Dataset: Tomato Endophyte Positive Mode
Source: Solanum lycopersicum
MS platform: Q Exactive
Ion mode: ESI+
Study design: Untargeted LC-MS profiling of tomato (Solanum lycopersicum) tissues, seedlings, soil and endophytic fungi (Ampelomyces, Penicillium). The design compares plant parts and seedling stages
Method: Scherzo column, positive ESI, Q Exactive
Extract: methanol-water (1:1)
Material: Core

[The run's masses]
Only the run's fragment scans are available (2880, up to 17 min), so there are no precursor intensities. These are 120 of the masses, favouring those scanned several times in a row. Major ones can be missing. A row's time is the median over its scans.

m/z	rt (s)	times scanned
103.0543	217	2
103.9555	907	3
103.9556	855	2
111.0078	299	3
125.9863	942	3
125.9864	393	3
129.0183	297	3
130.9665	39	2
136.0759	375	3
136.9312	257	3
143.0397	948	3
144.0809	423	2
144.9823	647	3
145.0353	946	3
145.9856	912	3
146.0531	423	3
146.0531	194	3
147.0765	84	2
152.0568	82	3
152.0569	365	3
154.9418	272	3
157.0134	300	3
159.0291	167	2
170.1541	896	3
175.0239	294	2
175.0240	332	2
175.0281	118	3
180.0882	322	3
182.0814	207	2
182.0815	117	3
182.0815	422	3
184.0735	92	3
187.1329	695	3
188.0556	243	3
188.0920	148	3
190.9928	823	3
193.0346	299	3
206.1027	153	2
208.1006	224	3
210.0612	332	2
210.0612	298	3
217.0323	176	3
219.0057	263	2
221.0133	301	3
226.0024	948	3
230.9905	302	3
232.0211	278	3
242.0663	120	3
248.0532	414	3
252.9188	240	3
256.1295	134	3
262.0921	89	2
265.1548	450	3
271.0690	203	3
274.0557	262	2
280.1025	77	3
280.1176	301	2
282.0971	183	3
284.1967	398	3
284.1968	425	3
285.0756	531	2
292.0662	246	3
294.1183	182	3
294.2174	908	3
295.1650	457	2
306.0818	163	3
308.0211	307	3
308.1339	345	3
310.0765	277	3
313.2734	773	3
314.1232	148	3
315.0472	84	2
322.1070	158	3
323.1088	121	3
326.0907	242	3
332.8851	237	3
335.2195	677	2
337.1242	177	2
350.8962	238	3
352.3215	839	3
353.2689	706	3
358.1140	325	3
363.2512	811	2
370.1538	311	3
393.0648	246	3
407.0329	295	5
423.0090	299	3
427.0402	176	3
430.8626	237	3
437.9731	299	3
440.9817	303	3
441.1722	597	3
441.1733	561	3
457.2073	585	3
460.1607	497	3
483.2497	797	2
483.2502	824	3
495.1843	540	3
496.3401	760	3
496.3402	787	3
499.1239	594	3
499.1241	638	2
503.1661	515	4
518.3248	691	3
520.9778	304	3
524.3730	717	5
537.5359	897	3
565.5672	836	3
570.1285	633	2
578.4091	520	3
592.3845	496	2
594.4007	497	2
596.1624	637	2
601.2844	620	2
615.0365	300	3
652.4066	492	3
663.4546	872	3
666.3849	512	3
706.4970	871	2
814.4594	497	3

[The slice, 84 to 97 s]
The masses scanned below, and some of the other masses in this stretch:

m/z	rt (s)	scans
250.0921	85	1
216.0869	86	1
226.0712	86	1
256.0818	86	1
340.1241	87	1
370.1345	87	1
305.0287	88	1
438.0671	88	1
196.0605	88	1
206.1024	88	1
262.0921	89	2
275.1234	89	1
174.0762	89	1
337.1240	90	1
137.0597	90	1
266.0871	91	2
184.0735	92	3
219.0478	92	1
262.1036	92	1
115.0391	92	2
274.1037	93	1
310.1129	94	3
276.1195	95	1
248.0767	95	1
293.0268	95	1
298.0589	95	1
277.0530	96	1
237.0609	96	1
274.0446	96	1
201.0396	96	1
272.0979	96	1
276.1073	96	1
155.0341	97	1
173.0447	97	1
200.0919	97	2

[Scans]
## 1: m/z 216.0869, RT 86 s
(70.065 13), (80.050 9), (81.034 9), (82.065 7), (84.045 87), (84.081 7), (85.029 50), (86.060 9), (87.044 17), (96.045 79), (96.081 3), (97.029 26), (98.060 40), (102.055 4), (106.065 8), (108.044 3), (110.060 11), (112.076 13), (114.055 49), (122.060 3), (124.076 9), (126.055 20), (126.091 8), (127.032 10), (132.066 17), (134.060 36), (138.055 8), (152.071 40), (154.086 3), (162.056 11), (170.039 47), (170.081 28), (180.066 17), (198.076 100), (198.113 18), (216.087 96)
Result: Composition C9H14NO5+; not identified further. Confidence 0.99.
Peak assignments: 70.065 C4H8N+; 80.050 C5H6N+; 81.034 C5H5O+; 82.065 C5H8N+; 84.045 C4H6NO+; 84.081 C5H10N+; 85.029 C4H5O2+; 86.060 C4H8NO+; 87.044 C4H7O2+; 96.045 C5H6NO+; 97.029 C5H5O2+; 98.060 C5H8NO+; 102.055 C4H8NO2+; 106.065 C7H8N+; 110.060 C6H8NO+; 112.076 C6H10NO+; 114.055 C5H8NO2+; 124.076 C7H10NO+; 126.055 C6H8NO2+; 126.091 C7H12NO+; 132.066 C5H10NO3+; 134.060 C8H8NO+; 138.055 C7H8NO2+; 152.071 C8H10NO2+; 162.056 C9H8NO2+; 170.081 C8H12NO3+; 180.066 C9H10NO3+; 198.076 C9H12NO4+; 216.087 C9H14NO5+ precursor

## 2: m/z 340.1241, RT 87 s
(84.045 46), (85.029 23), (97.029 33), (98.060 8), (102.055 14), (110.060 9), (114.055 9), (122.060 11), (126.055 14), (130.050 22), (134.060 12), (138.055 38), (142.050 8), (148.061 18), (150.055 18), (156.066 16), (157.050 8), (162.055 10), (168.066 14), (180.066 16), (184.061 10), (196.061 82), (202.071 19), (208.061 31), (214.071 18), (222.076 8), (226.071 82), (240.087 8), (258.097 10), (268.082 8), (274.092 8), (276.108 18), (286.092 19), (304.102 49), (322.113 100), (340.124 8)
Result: C12H22NO10+; most likely C12H21NO10 as [M+H]+. No structure assigned. Confidence 1.00. Likely class: Carboxylic acids and derivatives.
Peak assignments: 84.045 C4H6NO+; 85.029 C4H5O2+; 97.029 C5H5O2+; 98.060 C5H8NO+; 102.055 C4H8NO2+; 110.060 C6H8NO+; 114.055 C5H8NO2+; 122.060 C7H8NO+; 126.055 C6H8NO2+; 130.050 C5H8NO3+; 134.060 C8H8NO+; 138.055 C7H8NO2+; 142.050 C6H8NO3+; 148.061 C5H10NO4+; 150.055 C8H8NO2+; 156.066 C7H10NO3+; 157.050 C7H9O4+; 162.055 C9H8NO2+; 168.066 C8H10NO3+; 180.066 C9H10NO3+; 184.061 C8H10NO4+; 196.061 C9H10NO4+; 202.071 C8H12NO5+; 208.061 C10H10NO4+; 214.071 C9H12NO5+; 222.076 C11H12NO4+; 226.071 C10H12NO5+; 240.087 C11H14NO5+; 258.097 C11H16NO6+; 268.082 C12H14NO6+; 274.092 C11H16NO7+; 276.108 C11H18NO7+; 286.092 C12H16NO7+; 304.102 C12H18NO8+; 322.113 C12H20NO9+; 340.124 C12H22NO10+ precursor
Possible structures for C12H21NO10 [M+H]+ (probability): O=CC(NC(CCC(=O)O)C(=O)O)C(O)C(O)C(O)C(O)CO (in silico), p=0.09; O=C(O)CCC(NCC(=O)C(O)C(O)C(O)C(O)CO)C(=O)O (in silico), p=0.03; something else, p=0.88

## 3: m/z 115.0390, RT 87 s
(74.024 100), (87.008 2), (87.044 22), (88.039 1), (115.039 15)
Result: Composition C5H7O3+; not identified further. A better scan would help confirm this. Some main peaks are unassigned, so the spectrum may be mixed.

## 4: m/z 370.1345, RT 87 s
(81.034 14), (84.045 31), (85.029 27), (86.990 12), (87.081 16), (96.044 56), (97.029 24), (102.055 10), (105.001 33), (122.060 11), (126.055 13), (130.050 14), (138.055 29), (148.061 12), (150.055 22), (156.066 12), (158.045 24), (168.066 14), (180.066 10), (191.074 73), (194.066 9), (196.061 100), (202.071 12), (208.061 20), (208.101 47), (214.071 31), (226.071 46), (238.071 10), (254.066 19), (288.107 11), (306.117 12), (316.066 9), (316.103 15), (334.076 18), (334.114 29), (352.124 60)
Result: Ion formula probably C13H24NO11+. Confidence 0.57.
Peak assignments: 81.034 C5H5O+; 84.045 C4H6NO+; 85.029 C4H5O2+; 87.081 C5H11O+; 96.044 C5H6NO+; 97.029 C5H5O2+; 102.055 C4H8NO2+; 122.060 C7H8NO+; 126.055 C6H8NO2+; 130.050 C5H8NO3+; 138.055 C7H8NO2+; 148.061 C5H10NO4+; 150.055 C8H8NO2+; 156.066 C7H10NO3+; 158.045 C6H8NO4+; 168.066 C8H10NO3+; 180.066 C9H10NO3+; 194.066 C6H12NO6+; 196.061 C9H10NO4+; 202.071 C8H12NO5+; 208.061 C10H10NO4+; 226.071 C10H12NO5+; 238.071 C11H12NO5+; 254.066 C11H12NO6+; 288.107 C12H18NO7+; 316.103 C13H18NO8+; 334.114 C13H20NO9+; 352.124 C13H22NO10+

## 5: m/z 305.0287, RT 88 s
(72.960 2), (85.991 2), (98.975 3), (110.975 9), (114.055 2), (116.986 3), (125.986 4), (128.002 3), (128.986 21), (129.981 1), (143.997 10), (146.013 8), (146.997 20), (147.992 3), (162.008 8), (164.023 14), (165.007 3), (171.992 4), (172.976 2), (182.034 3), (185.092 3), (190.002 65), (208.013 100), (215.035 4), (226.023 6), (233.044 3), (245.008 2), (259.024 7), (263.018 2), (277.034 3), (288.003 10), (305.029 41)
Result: Reads as metal adduct ion. Confidence 0.67.

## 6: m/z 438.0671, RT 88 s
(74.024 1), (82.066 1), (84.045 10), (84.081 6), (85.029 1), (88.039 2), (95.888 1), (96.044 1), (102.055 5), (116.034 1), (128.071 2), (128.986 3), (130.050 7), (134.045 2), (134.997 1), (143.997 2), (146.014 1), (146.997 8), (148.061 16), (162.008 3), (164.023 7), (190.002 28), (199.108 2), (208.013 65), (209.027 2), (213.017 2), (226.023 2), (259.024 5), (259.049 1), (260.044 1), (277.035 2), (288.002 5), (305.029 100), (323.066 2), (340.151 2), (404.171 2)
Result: Small ions: 130.050 C5H8NO3+, 102.055 C4H8NO2+, 84.081 C5H10N+, 84.045 C4H6NO+. No confident formula. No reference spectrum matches.

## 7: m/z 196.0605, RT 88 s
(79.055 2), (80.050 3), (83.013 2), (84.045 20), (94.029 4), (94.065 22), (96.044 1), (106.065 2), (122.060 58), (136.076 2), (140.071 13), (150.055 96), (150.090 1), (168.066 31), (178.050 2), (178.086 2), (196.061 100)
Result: Composition C9H10NO4+; not identified further. Confidence 1.00.
Peak assignments: 84.045 C4H6NO+; 94.029 C5H4NO+; 94.065 C6H8N+; 122.060 C7H8NO+; 140.071 C7H10NO2+; 150.055 C8H8NO2+; 168.066 C8H10NO3+; 196.061 C9H10NO4+ precursor

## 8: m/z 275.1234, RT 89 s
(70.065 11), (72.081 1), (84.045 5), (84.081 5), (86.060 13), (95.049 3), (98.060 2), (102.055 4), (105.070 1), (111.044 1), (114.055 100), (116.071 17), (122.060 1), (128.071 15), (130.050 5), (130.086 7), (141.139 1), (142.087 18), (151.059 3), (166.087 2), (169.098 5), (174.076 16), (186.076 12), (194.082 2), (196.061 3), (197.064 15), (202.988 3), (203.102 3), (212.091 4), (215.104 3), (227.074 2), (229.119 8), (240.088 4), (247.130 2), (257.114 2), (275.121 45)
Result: C11H19N2O6+; most likely C11H18N2O6 as [M+H]+. No structure assigned. Confidence 0.97. Likely class: Carboxylic acids and derivatives.
Peak assignments: 70.065 C4H8N+; 84.045 C4H6NO+; 84.081 C5H10N+; 86.060 C4H8NO+; 102.055 C4H8NO2+; 114.055 C5H8NO2+; 116.071 C5H10NO2+; 128.071 C6H10NO2+; 130.050 C5H8NO3+; 130.086 C6H12NO2+; 142.087 C7H12NO2+; 169.098 C8H13N2O2+; 174.076 C7H12NO4+; 186.076 C8H12NO4+; 229.119 C10H17N2O4+; 275.121 C11H19N2O6+ precursor

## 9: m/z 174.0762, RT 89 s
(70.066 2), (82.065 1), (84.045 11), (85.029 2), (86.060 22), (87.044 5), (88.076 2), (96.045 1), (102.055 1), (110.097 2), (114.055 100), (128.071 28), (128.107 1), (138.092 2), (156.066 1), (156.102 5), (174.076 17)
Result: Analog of N-acetyl-dl-glutamic acid (CC(=O)NC(CCC(=O)O)C(=O)O); mass difference -15.9949, -O. Ion C7H12NO4+, neutral C7H11NO4. Most simply one oxygen fewer (a deoxy form), position undetermined. The scaffold is a hypothesis.
Peak assignments: 70.066 C4H8N+; 84.045 C4H6NO+; 86.060 C4H8NO+; 102.055 C4H8NO2+; 114.055 C5H8NO2+; 128.071 C6H10NO2+; 156.066 C7H10NO3+; 174.076 C7H12NO4+ precursor

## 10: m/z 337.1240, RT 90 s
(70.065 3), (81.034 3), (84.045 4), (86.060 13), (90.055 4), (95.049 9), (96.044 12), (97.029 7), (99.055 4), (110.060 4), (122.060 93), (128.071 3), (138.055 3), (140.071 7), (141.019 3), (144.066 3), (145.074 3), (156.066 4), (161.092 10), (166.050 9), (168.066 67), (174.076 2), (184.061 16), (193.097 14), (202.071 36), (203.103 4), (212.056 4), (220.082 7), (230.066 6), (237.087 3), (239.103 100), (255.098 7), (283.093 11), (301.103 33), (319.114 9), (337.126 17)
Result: C12H21N2O9+; most likely C12H20N2O9 as [M+H]+. No structure assigned. Confidence 0.96.
Peak assignments: 84.045 C4H6NO+; 86.060 C4H8NO+; 90.055 C3H8NO2+; 95.049 C6H7O+; 96.044 C5H6NO+; 97.029 C5H5O2+; 110.060 C6H8NO+; 122.060 C7H8NO+; 140.071 C7H10NO2+; 161.092 C6H13N2O3+; 166.050 C8H8NO3+; 168.066 C8H10NO3+; 184.061 C8H10NO4+; 193.097 C10H13N2O2+; 202.071 C8H12NO5+; 212.056 C9H10NO5+; 220.082 C8H14NO6+; 230.066 C9H12NO6+; 239.103 C11H15N2O4+; 255.098 C11H15N2O5+; 283.093 C12H15N2O6+; 301.103 C12H17N2O7+; 319.114 C12H19N2O8+; 337.126 C12H21N2O9+ precursor
Possible structures for C12H20N2O9 [M+H]+ (probability): CC(NC(=O)C(C)NC(=O)C1OC(O)C(O)C(O)C1O)C(=O)O (in silico), p=0.13; CC(NC(=O)C(C)NC1C(O)OC(C(=O)O)C(O)C1O)C(=O)O (in silico), p=0.04; something else, p=0.83

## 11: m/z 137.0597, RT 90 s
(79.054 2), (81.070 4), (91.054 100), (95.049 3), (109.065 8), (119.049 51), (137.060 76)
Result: Putatively Phenylacetic acid (C8H8O2, [M+H]+): O=C(O)Cc1ccccc1. Class: Benzenoids > Benzene and substituted derivatives.
Peak assignments: 81.070 C6H9+; 91.054 C7H7+ benzyl/tropylium; 95.049 C6H7O+; 109.065 C7H9O+; 119.049 C8H7O+; 137.060 C8H9O2+ precursor

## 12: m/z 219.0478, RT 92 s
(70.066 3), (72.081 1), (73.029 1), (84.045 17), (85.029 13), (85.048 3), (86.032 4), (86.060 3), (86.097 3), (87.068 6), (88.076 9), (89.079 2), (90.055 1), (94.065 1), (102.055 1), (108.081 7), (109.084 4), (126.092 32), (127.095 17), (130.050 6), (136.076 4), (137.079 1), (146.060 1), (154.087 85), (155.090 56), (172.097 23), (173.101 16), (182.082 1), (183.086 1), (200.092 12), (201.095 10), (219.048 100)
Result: Ion formula probably C6H12NaO7+. The call may need more than this one scan. Some main peaks are unassigned, so the spectrum may be mixed.

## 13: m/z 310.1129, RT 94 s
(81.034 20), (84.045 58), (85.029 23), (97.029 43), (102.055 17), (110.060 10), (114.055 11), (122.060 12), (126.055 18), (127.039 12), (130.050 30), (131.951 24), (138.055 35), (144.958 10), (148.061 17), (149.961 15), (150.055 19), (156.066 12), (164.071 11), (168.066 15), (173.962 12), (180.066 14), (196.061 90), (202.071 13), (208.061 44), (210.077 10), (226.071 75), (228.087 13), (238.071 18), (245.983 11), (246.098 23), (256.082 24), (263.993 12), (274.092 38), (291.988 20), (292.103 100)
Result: C11H20NO9+; most likely C11H19NO9 as [M+H]+. No structure assigned. Confidence 0.95.
Peak assignments: 81.034 C5H5O+; 84.045 C4H6NO+; 85.029 C4H5O2+; 97.029 C5H5O2+; 102.055 C4H8NO2+; 110.060 C6H8NO+; 114.055 C5H8NO2+; 122.060 C7H8NO+; 126.055 C6H8NO2+; 127.039 C6H7O3+; 130.050 C5H8NO3+; 138.055 C7H8NO2+; 148.061 C5H10NO4+; 150.055 C8H8NO2+; 156.066 C7H10NO3+; 164.071 C9H10NO2+; 168.066 C8H10NO3+; 180.066 C9H10NO3+; 196.061 C9H10NO4+; 202.071 C8H12NO5+; 208.061 C10H10NO4+; 210.077 C10H12NO4+; 226.071 C10H12NO5+; 228.087 C10H14NO5+; 238.071 C11H12NO5+; 246.098 C10H16NO6+; 256.082 C11H14NO6+; 274.092 C11H16NO7+; 292.103 C11H18NO8+
Possible structures for C11H19NO9 [M+H]+ (probability): O=CC(NC(CCC(=O)O)C(=O)O)C(O)C(O)C(O)CO, p=0.08; 4-amino-6,8,9,10,11-pentahydroxy-5,7-dioxoundecanoic acid, NC(CCC(=O)O)C(=O)C(O)C(=O)C(O)C(O)C(O)CO, p=0.05; something else, p=0.87

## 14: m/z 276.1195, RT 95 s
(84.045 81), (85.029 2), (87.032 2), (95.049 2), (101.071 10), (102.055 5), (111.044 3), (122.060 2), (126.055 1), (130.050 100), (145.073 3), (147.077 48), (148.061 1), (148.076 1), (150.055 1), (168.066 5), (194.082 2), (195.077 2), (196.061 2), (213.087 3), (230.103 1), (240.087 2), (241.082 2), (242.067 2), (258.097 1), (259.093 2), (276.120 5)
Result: Composition C10H18N3O6+; not identified further. Confidence 1.00. Likely class: Carboxylic acids and derivatives.
Peak assignments: 84.045 C4H6NO+; 101.071 C4H9N2O+; 102.055 C4H8NO2+; 130.050 C5H8NO3+; 147.077 C5H11N2O3+; 168.066 C8H10NO3+; 276.120 C10H18N3O6+ precursor

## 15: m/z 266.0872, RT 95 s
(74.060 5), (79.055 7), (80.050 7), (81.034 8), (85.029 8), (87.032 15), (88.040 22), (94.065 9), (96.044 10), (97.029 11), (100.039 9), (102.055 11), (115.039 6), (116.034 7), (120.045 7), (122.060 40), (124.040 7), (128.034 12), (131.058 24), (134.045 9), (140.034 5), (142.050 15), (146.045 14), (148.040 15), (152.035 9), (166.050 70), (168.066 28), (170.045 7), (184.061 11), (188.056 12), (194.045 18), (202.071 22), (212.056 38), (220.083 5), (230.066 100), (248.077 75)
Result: C9H16NO8+; most likely C9H15NO8 as [M+H]+. No structure assigned. Confidence 0.99.
Peak assignments: 74.060 C3H8NO+; 79.055 C6H7+; 80.050 C5H6N+; 81.034 C5H5O+; 85.029 C4H5O2+; 88.040 C3H6NO2+; 94.065 C6H8N+; 96.044 C5H6NO+; 97.029 C5H5O2+; 100.039 C4H6NO2+; 102.055 C4H8NO2+; 115.039 C5H7O3+; 116.034 C4H6NO3+; 120.045 C7H6NO+; 122.060 C7H8NO+; 124.040 C6H6NO2+; 128.034 C5H6NO3+; 134.045 C4H8NO4+; 140.034 C6H6NO3+; 142.050 C6H8NO3+; 146.045 C5H8NO4+; 148.040 C8H6NO2+; 152.035 C7H6NO3+; 166.050 C8H8NO3+; 168.066 C8H10NO3+; 170.045 C7H8NO4+; 184.061 C8H10NO4+; 188.056 C7H10NO5+; 194.045 C9H8NO4+; 202.071 C8H12NO5+; 212.056 C9H10NO5+; 220.083 C8H14NO6+; 230.066 C9H12NO6+; 248.077 C9H14NO7+
Possible structures for C9H15NO8 [M+H]+ (probability): O=C(O)CC(NCC(=O)C(O)C(O)CO)C(=O)O (in silico), p=0.14; O=C(O)CC(NCC1(O)OCC(O)C1O)C(=O)O (in silico), p=0.03; something else, p=0.83

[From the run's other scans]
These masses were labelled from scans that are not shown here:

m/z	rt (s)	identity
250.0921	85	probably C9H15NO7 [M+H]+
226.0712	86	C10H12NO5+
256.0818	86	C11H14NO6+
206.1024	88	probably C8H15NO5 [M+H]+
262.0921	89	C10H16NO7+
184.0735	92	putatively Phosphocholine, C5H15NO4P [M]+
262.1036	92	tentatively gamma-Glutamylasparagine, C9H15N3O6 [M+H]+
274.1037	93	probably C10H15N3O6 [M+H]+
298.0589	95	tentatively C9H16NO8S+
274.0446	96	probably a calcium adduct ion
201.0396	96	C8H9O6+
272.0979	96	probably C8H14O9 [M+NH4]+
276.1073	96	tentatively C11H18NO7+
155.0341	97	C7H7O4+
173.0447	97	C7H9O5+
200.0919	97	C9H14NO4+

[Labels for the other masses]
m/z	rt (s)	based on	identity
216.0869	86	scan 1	C9H14NO5+
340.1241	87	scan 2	probably C12H21NO10 [M+H]+
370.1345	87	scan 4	tentatively C13H24NO11+
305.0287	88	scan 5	probably a metal adduct ion
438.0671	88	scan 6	unlabelled
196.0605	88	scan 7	C9H10NO4+
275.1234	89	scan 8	probably C11H18N2O6 [M+H]+
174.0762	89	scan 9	C7H12NO4+
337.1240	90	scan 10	probably C12H20N2O9 [M+H]+
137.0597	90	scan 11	putatively Phenylacetic acid, C8H8O2 [M+H]+
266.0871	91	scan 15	probably C9H15NO8 [M+H]+
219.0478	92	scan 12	tentatively C6H12NaO7+ (the spectrum may be mixed)
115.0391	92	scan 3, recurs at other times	probably C5H7O3+ (the spectrum may be mixed) (perhaps background, or a peak's tail)
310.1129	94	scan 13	probably C11H19NO9 [M+H]+
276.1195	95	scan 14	C10H18N3O6+
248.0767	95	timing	probably [M+H-H2O]+ of the molecule that gives 266.0871 (C9H15NO8)
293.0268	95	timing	probably [M+K]+ of the molecule that gives 272.0979 (C8H14O9)
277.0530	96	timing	probably [M+Na]+ of the molecule that gives 272.0979 (C8H14O9)
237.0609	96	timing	probably [M+H-H2O]+ of the molecule that gives 272.0979 (C8H14O9)

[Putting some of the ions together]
- At 91 s, 2 masses probably come from one molecule, C9H15NO8: 266.0871 [M+H]+ and 248.0767 [M+H-H2O]+.
- At 96 s, 4 masses probably come from one molecule, C8H14O9: 272.0979 [M+NH4]+, 277.0530 [M+Na]+, 293.0268 [M+K]+ and 237.0609 [M+H-H2O]+.